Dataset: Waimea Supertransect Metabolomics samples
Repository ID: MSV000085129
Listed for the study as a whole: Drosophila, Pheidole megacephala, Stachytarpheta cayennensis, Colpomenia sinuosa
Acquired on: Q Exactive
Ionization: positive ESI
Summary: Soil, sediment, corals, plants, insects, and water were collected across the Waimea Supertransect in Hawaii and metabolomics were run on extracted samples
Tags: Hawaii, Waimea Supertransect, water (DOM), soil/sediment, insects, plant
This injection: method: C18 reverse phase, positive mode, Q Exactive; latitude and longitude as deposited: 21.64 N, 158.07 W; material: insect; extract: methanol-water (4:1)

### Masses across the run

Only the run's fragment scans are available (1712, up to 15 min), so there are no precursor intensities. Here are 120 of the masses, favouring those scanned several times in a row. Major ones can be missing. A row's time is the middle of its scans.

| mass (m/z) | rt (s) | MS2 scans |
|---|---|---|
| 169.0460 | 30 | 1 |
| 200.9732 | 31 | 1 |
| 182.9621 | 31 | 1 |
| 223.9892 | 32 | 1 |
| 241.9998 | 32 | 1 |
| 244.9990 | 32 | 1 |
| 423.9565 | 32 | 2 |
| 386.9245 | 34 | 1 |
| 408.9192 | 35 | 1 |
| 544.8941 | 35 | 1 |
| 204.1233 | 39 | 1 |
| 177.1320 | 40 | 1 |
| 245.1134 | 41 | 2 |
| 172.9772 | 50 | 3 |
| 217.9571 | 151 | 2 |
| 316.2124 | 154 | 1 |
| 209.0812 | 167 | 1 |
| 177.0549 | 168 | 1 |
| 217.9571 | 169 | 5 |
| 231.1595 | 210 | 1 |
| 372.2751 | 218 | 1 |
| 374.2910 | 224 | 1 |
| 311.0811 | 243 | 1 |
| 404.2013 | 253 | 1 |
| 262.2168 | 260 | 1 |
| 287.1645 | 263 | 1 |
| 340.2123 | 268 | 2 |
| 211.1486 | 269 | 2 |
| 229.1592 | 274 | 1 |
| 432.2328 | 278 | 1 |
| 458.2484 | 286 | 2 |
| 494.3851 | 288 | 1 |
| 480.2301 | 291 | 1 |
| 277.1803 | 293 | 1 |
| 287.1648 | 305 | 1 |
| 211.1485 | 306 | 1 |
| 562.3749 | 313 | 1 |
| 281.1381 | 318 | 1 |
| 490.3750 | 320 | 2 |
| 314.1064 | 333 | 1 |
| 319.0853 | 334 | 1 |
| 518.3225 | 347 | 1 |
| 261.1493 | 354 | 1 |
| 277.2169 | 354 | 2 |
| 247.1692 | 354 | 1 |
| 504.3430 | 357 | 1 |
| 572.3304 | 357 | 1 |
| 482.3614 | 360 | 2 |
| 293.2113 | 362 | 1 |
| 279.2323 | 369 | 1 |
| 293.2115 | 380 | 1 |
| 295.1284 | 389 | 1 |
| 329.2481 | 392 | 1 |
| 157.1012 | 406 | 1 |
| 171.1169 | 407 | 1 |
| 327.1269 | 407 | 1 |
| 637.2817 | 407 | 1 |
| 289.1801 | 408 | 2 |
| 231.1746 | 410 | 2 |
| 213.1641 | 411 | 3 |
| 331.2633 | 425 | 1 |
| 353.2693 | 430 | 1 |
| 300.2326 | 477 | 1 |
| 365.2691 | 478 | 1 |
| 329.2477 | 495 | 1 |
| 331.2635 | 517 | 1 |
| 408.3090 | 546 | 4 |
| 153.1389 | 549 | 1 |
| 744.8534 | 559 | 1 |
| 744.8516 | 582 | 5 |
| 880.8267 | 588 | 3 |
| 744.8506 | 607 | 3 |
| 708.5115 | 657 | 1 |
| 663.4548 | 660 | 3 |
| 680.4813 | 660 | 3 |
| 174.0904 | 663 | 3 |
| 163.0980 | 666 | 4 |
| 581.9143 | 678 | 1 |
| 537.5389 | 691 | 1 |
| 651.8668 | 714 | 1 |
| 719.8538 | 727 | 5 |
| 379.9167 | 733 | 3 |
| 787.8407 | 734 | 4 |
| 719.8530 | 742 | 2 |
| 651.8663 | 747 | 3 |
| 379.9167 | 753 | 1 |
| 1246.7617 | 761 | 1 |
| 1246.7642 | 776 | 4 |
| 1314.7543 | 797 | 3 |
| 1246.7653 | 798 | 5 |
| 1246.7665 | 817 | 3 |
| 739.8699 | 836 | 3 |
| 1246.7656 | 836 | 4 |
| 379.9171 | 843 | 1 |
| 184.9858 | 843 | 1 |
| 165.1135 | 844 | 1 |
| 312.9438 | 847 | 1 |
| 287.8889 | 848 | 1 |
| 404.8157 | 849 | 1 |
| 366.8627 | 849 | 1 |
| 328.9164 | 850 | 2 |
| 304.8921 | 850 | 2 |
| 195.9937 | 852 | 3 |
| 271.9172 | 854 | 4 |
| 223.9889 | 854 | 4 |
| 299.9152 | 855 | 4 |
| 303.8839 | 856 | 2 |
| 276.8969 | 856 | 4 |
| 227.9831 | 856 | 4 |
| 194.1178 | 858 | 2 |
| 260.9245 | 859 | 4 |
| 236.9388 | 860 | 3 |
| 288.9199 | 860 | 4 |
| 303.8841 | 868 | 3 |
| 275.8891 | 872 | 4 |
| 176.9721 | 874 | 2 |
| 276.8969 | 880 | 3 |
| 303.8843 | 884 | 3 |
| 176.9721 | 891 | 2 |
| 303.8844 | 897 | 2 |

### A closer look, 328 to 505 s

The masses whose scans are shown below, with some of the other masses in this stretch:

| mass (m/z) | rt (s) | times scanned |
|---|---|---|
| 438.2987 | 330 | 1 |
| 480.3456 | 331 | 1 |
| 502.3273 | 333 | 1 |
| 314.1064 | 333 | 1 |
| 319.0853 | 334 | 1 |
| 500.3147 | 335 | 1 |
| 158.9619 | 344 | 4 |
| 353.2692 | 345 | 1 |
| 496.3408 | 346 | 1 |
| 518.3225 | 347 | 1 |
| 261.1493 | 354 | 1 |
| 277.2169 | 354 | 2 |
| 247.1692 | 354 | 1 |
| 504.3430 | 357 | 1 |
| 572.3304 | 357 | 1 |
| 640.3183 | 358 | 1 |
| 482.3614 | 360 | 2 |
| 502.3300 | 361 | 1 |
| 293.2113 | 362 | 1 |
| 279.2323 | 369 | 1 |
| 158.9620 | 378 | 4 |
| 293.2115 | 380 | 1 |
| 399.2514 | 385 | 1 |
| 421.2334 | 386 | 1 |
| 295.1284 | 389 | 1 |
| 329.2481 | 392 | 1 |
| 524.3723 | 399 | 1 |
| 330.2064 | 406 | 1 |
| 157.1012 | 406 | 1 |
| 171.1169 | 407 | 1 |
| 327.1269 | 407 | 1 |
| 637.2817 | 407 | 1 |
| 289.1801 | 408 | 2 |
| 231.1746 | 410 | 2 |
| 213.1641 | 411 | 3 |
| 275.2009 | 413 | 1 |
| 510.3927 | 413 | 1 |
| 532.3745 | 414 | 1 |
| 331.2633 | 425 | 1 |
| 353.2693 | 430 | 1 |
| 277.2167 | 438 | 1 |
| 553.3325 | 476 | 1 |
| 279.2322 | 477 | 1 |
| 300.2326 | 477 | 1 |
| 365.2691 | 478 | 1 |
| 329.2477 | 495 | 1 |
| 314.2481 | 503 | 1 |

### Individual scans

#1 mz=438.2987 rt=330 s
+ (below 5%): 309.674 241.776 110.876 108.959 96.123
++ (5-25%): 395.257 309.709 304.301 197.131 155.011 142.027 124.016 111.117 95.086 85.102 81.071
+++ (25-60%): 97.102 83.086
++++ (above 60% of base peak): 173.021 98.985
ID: Tentatively the lipid LPE O-16:1 (C21H44NO6P, [M+H]+). Confidence 0.60.
Peaks: 81.071 C6H9+; 83.086 C6H11+; 85.102 C6H13+; 95.086 C7H11+; 97.102 C7H13+; 98.985 H4O4P+; 111.117 C8H15+; 124.016 C2H7NO3P+; 142.027 C2H9NO4P+; 155.011 C3H8O5P+; 173.021 C3H10O6P+; 197.131 C8H22O3P+; 395.257 C19H40O6P+ (loss of C2H5N)

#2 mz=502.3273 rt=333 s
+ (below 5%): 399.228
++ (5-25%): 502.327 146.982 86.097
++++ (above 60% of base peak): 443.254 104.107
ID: Likely formula C24H50NO6P ([M+Na]+, ion C24H50NNaO6P+). Confidence 1.00.
Peaks: 86.097 C5H12N+; 104.107 C5H14NO+; 146.982 C2H5NaO4P+; 443.254 C21H41NaO6P+ (loss of C3H9N); 502.327 C24H50NNaO6P+ (precursor)

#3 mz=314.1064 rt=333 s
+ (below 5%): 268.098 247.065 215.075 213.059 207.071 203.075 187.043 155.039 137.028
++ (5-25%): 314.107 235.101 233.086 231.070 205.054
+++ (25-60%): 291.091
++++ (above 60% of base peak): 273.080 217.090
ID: Reads as metal adduct ion. Confidence 0.70.

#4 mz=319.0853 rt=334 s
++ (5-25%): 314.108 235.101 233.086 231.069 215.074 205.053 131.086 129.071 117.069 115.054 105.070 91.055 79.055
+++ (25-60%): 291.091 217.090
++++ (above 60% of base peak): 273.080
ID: Precursor loses CO to 291.091, CH2O2 to 273.080. Formula candidates: C13H19O7S+ 0.63; C15H16N2O4P+ 0.10. The first would be C13H18O7S as [M+H]+. If C13H19O7S+: peaks explained: 291.091 C12H19O6S+, 273.080 C12H17O5S+, 235.101 C10H19O4S+, 231.069 C10H15O4S+, 217.090 C10H17O3S+, 215.074 C10H15O3S+, 205.053 C8H13O4S+, 131.086 C10H11+, 129.071 C10H9+, 115.054 C9H7+, 105.070 C8H9+, 91.055 C7H7+, 79.055 C6H7+.

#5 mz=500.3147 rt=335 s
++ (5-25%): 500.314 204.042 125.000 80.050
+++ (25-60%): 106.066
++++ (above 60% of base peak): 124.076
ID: Formula candidates: C26H47NO6P+ 0.63. The first would be C26H46NO6P as [M+H]+. If C26H47NO6P+: fragments: 204.042 C7H11NO4P+, 125.000 C2H6O4P+, 124.076 C7H10NO+, 106.066 C7H8N+, 80.050 C5H6N+.

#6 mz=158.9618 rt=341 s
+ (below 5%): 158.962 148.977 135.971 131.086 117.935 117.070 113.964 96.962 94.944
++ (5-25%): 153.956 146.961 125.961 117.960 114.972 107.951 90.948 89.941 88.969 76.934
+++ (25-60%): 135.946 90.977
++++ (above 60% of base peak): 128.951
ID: Reads as salt cluster ion. Confidence 0.80.

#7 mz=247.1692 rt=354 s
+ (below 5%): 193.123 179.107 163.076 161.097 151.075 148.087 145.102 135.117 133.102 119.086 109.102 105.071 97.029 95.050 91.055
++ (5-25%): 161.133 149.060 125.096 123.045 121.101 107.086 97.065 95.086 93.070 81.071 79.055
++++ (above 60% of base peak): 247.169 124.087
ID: Best ion formula, uncertain: C16H23O2+. This scan alone may not settle the call.

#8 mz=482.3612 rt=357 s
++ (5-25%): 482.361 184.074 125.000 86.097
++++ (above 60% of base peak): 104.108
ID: Probably LPC O-16:0, C24H52NO6P, as [M+H]+. Confidence 0.84.
Peaks: 86.097 C5H12N+; 104.108 C5H14NO+; 125.000 C2H6O4P+; 184.074 C5H15NO4P+; 482.361 C24H53NO6P+ (precursor)

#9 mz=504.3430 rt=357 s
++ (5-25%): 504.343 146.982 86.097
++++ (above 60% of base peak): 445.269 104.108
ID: Appears at about the same time as scan 8, and together they fit one molecule, C24H52NO6P, as [M+H]+ there and [M+Na]+ here. Tentatively the lipid LPC O-16:0 (C24H52NO6P, [M+Na]+). Confidence 0.64.
Peaks: 86.097 C5H12N+; 104.108 C5H14NO+; 146.982 C2H5NaO4P+; 445.269 C21H43NaO6P+ (loss of C3H9N); 504.343 C24H52NNaO6P+ (precursor)

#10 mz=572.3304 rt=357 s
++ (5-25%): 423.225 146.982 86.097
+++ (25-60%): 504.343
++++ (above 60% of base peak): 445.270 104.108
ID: No annotation.

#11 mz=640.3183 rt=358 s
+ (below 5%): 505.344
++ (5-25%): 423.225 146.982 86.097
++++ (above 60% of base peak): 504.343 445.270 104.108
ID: Unknown.

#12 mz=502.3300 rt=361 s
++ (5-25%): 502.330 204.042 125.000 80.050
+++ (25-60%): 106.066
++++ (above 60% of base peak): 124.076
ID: [M]+ of C26H49NO6P; probably CCCCCCCCCCCCCCCCOCC(O)COP(=O)(O)OCC[n+]1ccccc1 or a near isomer. Confidence 0.72.
Peaks: 80.050 C5H6N+; 106.066 C7H8N+; 124.076 C7H10NO+; 125.000 C2H6O4P+; 204.042 C7H11NO4P+; 502.330 C26H49NO6P+ (precursor)

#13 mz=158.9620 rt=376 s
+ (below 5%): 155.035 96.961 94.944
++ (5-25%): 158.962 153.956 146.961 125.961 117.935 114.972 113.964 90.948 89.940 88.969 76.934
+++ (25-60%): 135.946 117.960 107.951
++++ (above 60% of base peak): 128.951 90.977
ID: Reads as salt cluster ion. Confidence 0.80.

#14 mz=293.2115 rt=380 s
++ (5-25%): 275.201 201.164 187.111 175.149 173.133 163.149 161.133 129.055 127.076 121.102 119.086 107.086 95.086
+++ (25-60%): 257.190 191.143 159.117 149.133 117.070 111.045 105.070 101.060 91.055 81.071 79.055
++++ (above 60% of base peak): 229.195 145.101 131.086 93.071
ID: Tentatively the lipid FA 18:4;O (C18H28O3, [M+H]+). Confidence 0.64.
Peaks: 79.055 C6H7+; 81.071 C6H9+; 91.055 C7H7+; 93.071 C7H9+; 95.086 C7H11+ (loss of C11H18O3); 101.060 C5H9O2+ (loss of C13H20O); 105.070 C8H9+ (loss of C10H20O3); 107.086 C8H11+ (loss of C10H18O3); 111.045 C6H7O2+ (loss of C12H22O); 117.070 C9H9+ (loss of C9H20O3); 119.086 C9H11+ (loss of C9H18O3); 121.102 C9H13+ (loss of C9H16O3); 127.076 C7H11O2+ (loss of C11H18O); 129.055 C6H9O3+ (loss of C12H20); 131.086 C10H11+ (loss of C8H18O3); 145.101 C11H13+ (loss of C7H16O3); 149.133 C11H17+ (loss of C7H12O3); 159.117 C12H15+ (loss of C6H14O3); 161.133 C12H17+ (loss of C6H12O3); 163.149 C12H19+ (loss of C6H10O3); 173.133 C13H17+ (loss of C5H12O3); 175.149 C13H19+ (loss of C5H10O3); 191.143 C13H19O+ (loss of C5H10O2); 201.164 C15H21+ (loss of C3H8O3); 229.195 C17H25+ (loss of CH2O2 + H2O); 257.190 C18H25O+ (loss of 2 H2O); 275.201 C18H27O2+ (loss of H2O)

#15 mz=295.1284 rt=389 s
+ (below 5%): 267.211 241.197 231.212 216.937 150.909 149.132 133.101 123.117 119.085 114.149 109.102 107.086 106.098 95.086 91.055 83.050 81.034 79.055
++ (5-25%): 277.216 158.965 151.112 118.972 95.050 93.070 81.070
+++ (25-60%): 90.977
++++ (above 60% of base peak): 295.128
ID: No confident match or formula.

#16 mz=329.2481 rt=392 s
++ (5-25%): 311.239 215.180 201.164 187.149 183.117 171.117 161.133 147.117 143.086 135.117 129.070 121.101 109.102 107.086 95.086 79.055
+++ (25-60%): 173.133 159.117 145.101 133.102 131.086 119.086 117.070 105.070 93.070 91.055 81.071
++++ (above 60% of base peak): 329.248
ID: Probably FA 22:5;O, C22H34O3, as [M+H-H2O]+. Confidence 0.83.
Peaks: 79.055 C6H7+; 81.071 C6H9+; 91.055 C7H7+; 93.070 C7H9+; 95.086 C7H11+; 105.070 C8H9+; 107.086 C8H11+; 109.102 C8H13+; 117.070 C9H9+; 119.086 C9H11+; 121.101 C9H13+; 129.070 C10H9+; 131.086 C10H11+ (loss of C12H22O2); 133.102 C10H13+ (loss of C12H20O2); 135.117 C10H15+ (loss of C12H18O2); 143.086 C11H11+ (loss of C11H22O2); 145.101 C11H13+ (loss of C11H20O2); 147.117 C11H15+ (loss of C11H18O2); 159.117 C12H15+ (loss of C10H18O2); 161.133 C12H17+ (loss of C10H16O2); 171.117 C13H15+ (loss of C9H18O2); 173.133 C13H17+ (loss of C9H16O2); 183.117 C14H15+ (loss of C8H18O2); 187.149 C14H19+ (loss of C8H14O2); 201.164 C15H21+ (loss of C7H12O2); 215.180 C16H23+ (loss of C6H10O2); 311.239 C22H31O+ (loss of H2O); 329.248 C22H33O2+ (precursor)

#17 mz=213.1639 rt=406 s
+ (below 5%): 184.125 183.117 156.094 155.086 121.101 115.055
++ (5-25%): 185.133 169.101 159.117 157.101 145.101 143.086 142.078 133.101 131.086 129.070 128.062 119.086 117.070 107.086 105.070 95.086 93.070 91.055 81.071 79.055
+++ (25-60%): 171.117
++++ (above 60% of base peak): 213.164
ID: The ion is C16H21+. Confidence 1.00.
Peaks: 79.055 C6H7+ (loss of C10H14); 81.071 C6H9+ (loss of C10H12); 91.055 C7H7+ (loss of C9H14); 93.070 C7H9+ (loss of C9H12); 95.086 C7H11+ (loss of C9H10); 105.070 C8H9+ (loss of C8H12); 107.086 C8H11+ (loss of C8H10); 115.055 C9H7+ (loss of C7H14); 117.070 C9H9+ (loss of C7H12); 119.086 C9H11+ (loss of C7H10); 121.101 C9H13+ (loss of C7H8); 128.062 C10H8+•; 129.070 C10H9+ (loss of C6H12); 131.086 C10H11+ (loss of C6H10); 133.101 C10H13+ (loss of C6H8); 142.078 C11H10+•; 143.086 C11H11+ (loss of C5H10); 145.101 C11H13+ (loss of C5H8); 155.086 C12H11+ (loss of C4H10); 156.094 C12H12+•; 157.101 C12H13+ (loss of C4H8); 159.117 C12H15+ (loss of C4H6); 169.101 C13H13+ (loss of C3H8); 171.117 C13H15+ (loss of C3H6); 183.117 C14H15+ (loss of C2H6); 184.125 C14H16+•; 185.133 C14H17+ (loss of C2H4); 213.164 C16H21+ (precursor)

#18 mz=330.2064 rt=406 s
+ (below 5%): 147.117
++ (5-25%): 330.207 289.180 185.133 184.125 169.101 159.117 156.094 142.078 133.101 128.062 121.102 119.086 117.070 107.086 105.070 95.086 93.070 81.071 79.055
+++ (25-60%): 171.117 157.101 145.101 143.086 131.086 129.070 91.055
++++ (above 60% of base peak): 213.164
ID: The ion is C20H28NO3+. Confidence 0.92.
Peaks: 79.055 C6H7+; 81.071 C6H9+; 91.055 C7H7+; 93.070 C7H9+; 95.086 C7H11+; 105.070 C8H9+; 107.086 C8H11+; 117.070 C9H9+; 119.086 C9H11+; 121.102 C9H13+; 129.070 C10H9+; 131.086 C10H11+ (loss of C10H17NO3); 133.101 C10H13+ (loss of C10H15NO3); 143.086 C11H11+ (loss of C9H17NO3); 145.101 C11H13+ (loss of C9H15NO3); 147.117 C11H15+ (loss of C9H13NO3); 157.101 C12H13+ (loss of C8H15NO3); 159.117 C12H15+ (loss of C8H13NO3); 169.101 C13H13+ (loss of C7H15NO3); 171.117 C13H15+ (loss of C7H13NO3); 185.133 C14H17+ (loss of C6H11NO3); 213.164 C16H21+ (loss of C4H7NO3); 330.207 C20H28NO3+ (precursor)

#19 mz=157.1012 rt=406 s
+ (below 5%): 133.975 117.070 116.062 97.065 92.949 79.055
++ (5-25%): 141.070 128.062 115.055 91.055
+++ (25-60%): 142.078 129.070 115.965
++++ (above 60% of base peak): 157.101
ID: The ion is C12H13+. Confidence 1.00.
Peaks: 79.055 C6H7+ (loss of C6H6); 91.055 C7H7+ (loss of C5H6); 115.055 C9H7+ (loss of C3H6); 116.062 C9H8+•; 117.070 C9H9+ (loss of C3H4); 128.062 C10H8+•; 129.070 C10H9+ (loss of C2H4); 141.070 C11H9+ (loss of CH4); 142.078 C11H10+•; 157.101 C12H13+ (precursor)

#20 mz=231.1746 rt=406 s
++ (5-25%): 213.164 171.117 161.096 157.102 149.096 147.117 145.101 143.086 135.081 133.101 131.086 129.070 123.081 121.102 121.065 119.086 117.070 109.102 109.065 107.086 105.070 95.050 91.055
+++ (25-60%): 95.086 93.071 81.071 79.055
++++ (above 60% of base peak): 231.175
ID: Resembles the [M+H-H2O]+ spectrum of FA 18:4+1O (CCC=CCC1C(=O)C=CC1CCCCCCCC(=O)O, m/z 275.2006); the precursor differs by -C2H4O. (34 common, 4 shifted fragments) That gives C16H23O+. The formula is firmer than the structure.
Peaks: 79.055 C6H7+ (loss of C10H16O); 81.071 C6H9+ (loss of C10H14O); 91.055 C7H7+ (loss of C9H16O); 93.071 C7H9+ (loss of C9H14O); 95.050 C6H7O+ (loss of C10H16); 95.086 C7H11+ (loss of C9H12O); 105.070 C8H9+ (loss of C8H14O); 107.086 C8H11+ (loss of C8H12O); 109.065 C7H9O+ (loss of C9H14); 109.102 C8H13+ (loss of C8H10O); 117.070 C9H9+ (loss of C7H14O); 119.086 C9H11+ (loss of C7H12O); 121.065 C8H9O+ (loss of C8H14); 121.102 C9H13+ (loss of C7H10O); 123.081 C8H11O+ (loss of C8H12); 129.070 C10H9+ (loss of C6H14O); 131.086 C10H11+ (loss of C6H12O); 133.101 C10H13+ (loss of C6H10O); 135.081 C9H11O+ (loss of C7H12); 143.086 C11H11+ (loss of C5H12O); 145.101 C11H13+ (loss of C5H10O); 147.117 C11H15+ (loss of C5H8O); 149.096 C10H13O+ (loss of C6H10); 157.102 C12H13+ (loss of C4H10O); 161.096 C11H13O+ (loss of C5H10); 171.117 C13H15+ (loss of C3H8O); 213.164 C16H21+ (loss of H2O); 231.175 C16H23O+ (precursor)

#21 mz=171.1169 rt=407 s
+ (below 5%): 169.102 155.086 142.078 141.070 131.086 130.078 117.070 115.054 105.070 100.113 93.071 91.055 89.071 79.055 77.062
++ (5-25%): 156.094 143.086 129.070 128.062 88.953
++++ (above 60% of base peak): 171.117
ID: The ion is C13H15+. Confidence 0.99.
Peaks: 79.055 C6H7+ (loss of C7H8); 91.055 C7H7+ (loss of C6H8); 93.071 C7H9+ (loss of C6H6); 105.070 C8H9+ (loss of C5H6); 115.054 C9H7+ (loss of C4H8); 117.070 C9H9+ (loss of C4H6); 128.062 C10H8+•; 129.070 C10H9+ (loss of C3H6); 131.086 C10H11+ (loss of C3H4); 141.070 C11H9+ (loss of C2H6); 142.078 C11H10+•; 143.086 C11H11+ (loss of C2H4); 156.094 C12H12+•; 171.117 C13H15+ (precursor)

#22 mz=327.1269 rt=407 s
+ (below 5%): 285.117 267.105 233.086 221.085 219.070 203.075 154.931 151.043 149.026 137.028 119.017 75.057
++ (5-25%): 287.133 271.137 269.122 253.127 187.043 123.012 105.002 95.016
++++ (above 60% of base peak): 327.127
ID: Precursor loses C2H2O to 285.117, C2H4O2 to 267.105, C2H2O3 to 253.127.

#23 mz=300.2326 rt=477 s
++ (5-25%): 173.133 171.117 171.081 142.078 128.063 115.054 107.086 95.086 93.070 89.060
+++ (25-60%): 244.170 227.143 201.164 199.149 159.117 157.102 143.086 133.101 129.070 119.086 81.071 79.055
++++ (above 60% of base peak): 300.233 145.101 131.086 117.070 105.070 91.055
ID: The ion is C20H30NO+. Confidence 0.99.
Peaks: 79.055 C6H7+; 81.071 C6H9+; 91.055 C7H7+; 93.070 C7H9+; 95.086 C7H11+; 105.070 C8H9+ (loss of C12H21NO); 107.086 C8H11+ (loss of C12H19NO); 115.054 C9H7+ (loss of C11H23NO); 117.070 C9H9+ (loss of C11H21NO); 119.086 C9H11+ (loss of C11H19NO); 128.063 C10H8+•; 129.070 C10H9+ (loss of C10H21NO); 131.086 C10H11+ (loss of C10H19NO); 133.101 C10H13+ (loss of C10H17NO); 142.078 C11H10+•; 143.086 C11H11+ (loss of C9H19NO); 145.101 C11H13+ (loss of C9H17NO); 157.102 C12H13+ (loss of C8H17NO); 159.117 C12H15+ (loss of C8H15NO); 171.081 C12H11O+ (loss of C8H19N); 171.117 C13H15+ (loss of C7H15NO); 173.133 C13H17+ (loss of C7H13NO); 199.149 C15H19+ (loss of C5H11NO); 201.164 C15H21+ (loss of C5H9NO); 227.143 C16H19O+ (loss of C4H11N); 244.170 C16H22NO+ (loss of C4H8); 300.233 C20H30NO+ (precursor)

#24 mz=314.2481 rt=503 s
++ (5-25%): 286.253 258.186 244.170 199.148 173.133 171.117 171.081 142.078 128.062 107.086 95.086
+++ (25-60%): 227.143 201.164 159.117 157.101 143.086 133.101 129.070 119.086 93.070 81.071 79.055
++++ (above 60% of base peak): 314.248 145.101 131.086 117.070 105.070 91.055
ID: The ion is C21H32NO+. Confidence 0.97.
Peaks: 79.055 C6H7+; 81.071 C6H9+; 91.055 C7H7+; 93.070 C7H9+; 95.086 C7H11+; 105.070 C8H9+; 107.086 C8H11+; 117.070 C9H9+ (loss of C12H23NO); 119.086 C9H11+ (loss of C12H21NO); 128.062 C10H8+•; 129.070 C10H9+ (loss of C11H23NO); 131.086 C10H11+ (loss of C11H21NO); 133.101 C10H13+ (loss of C11H19NO); 142.078 C11H10+•; 143.086 C11H11+ (loss of C10H21NO); 145.101 C11H13+ (loss of C10H19NO); 157.101 C12H13+ (loss of C9H19NO); 159.117 C12H15+ (loss of C9H17NO); 171.081 C12H11O+ (loss of C9H21N); 171.117 C13H15+ (loss of C8H17NO); 173.133 C13H17+ (loss of C8H15NO); 199.148 C15H19+ (loss of C6H13NO); 201.164 C15H21+ (loss of C6H11NO); 227.143 C16H19O+ (loss of C5H13N); 244.170 C16H22NO+ (loss of C5H10); 258.186 C17H24NO+ (loss of C4H8); 286.253 C20H32N+ (loss of CO); 314.248 C21H32NO+ (precursor)

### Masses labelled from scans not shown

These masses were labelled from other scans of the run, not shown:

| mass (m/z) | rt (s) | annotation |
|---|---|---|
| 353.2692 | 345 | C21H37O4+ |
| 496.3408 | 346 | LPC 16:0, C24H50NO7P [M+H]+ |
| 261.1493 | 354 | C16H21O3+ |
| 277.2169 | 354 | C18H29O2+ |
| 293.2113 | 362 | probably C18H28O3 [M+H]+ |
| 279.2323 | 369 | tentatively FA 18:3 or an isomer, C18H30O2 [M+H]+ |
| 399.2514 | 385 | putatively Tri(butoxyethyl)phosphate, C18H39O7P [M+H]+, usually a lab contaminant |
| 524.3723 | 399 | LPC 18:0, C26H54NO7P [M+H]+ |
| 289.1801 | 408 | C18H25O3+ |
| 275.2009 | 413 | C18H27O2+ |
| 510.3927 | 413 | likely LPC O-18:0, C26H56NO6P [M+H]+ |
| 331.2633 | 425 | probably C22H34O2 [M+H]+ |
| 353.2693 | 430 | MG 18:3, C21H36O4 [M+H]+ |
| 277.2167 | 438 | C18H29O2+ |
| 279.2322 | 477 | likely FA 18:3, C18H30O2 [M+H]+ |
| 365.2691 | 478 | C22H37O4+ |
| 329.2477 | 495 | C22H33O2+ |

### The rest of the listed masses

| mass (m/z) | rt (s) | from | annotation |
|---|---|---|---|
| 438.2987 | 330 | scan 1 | tentatively LPE O-16:1, C21H44NO6P [M+H]+ |
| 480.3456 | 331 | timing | probably [M+H]+ of the molecule that gives 502.3273 (C24H50NO6P) |
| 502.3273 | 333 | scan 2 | probably C24H50NO6P [M+Na]+ |
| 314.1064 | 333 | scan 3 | probably a metal adduct ion |
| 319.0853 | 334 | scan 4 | unknown |
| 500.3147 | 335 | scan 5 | unknown |
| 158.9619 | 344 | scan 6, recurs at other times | probably a salt cluster ion (perhaps background, or a peak's tail) |
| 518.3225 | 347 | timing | probably [M+Na]+ of the molecule that gives 496.3408 (LPC 16:0) |
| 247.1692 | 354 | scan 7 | tentatively C16H23O2+ |
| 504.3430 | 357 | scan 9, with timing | probably [M+Na]+ of the molecule that gives 482.3614 (likely LPC O-16:0) |
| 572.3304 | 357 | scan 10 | unknown |
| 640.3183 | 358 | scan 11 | unknown |
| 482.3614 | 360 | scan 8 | likely LPC O-16:0, C24H52NO6P [M+H]+ |
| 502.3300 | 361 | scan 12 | likely CCCCCCCCCCCCCCCCOCC(O)COP(=O)(O)OCC[n+]1ccccc1 or an isomer, C26H49NO6P [M]+ |
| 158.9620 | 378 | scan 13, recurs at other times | probably a salt cluster ion (perhaps background, or a peak's tail) |
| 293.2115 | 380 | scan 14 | tentatively FA 18:4;O, C18H28O3 [M+H]+ |
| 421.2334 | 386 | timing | probably [M+Na]+ of the molecule that gives 399.2514 (putatively Tri(butoxyethyl)phosphate), usually a lab contaminant |
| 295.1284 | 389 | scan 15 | unknown |
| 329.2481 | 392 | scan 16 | likely FA 22:5;O, C22H34O3 [M+H-H2O]+ |
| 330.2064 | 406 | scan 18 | C20H28NO3+ |
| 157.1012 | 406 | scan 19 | C12H13+ |
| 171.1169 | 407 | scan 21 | C13H15+ |
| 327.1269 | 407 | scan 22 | unknown |
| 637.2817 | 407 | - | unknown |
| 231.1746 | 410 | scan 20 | C16H23O+ |
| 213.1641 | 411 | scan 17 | C16H21+ |
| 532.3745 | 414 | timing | probably [M+Na]+ of the molecule that gives 510.3927 (likely LPC O-18:0) |
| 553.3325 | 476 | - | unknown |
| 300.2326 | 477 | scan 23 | C20H30NO+ |
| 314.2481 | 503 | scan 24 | C21H32NO+ |

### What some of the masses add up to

- At 333 s, 2 masses probably come from one molecule, C24H50NO6P: 502.3273 [M+Na]+ and 480.3456 [M+H]+.
- At 346 s, 2 masses probably come from one molecule, LPC 16:0 (C24H50NO7P): 496.3408 [M+H]+ and 518.3225 [M+Na]+.
- At 360 s, 2 masses probably come from one molecule, likely LPC O-16:0 (C24H52NO6P): 482.3614 [M+H]+ and 504.3430 [M+Na]+.
- At 385 s, 2 masses probably come from one molecule, putatively Tri(butoxyethyl)phosphate (C18H39O7P), usually a lab contaminant: 399.2514 [M+H]+ and 421.2334 [M+Na]+.
- At 413 s, 2 masses probably come from one molecule, likely LPC O-18:0 (C26H56NO6P): 510.3927 [M+H]+ and 532.3745 [M+Na]+.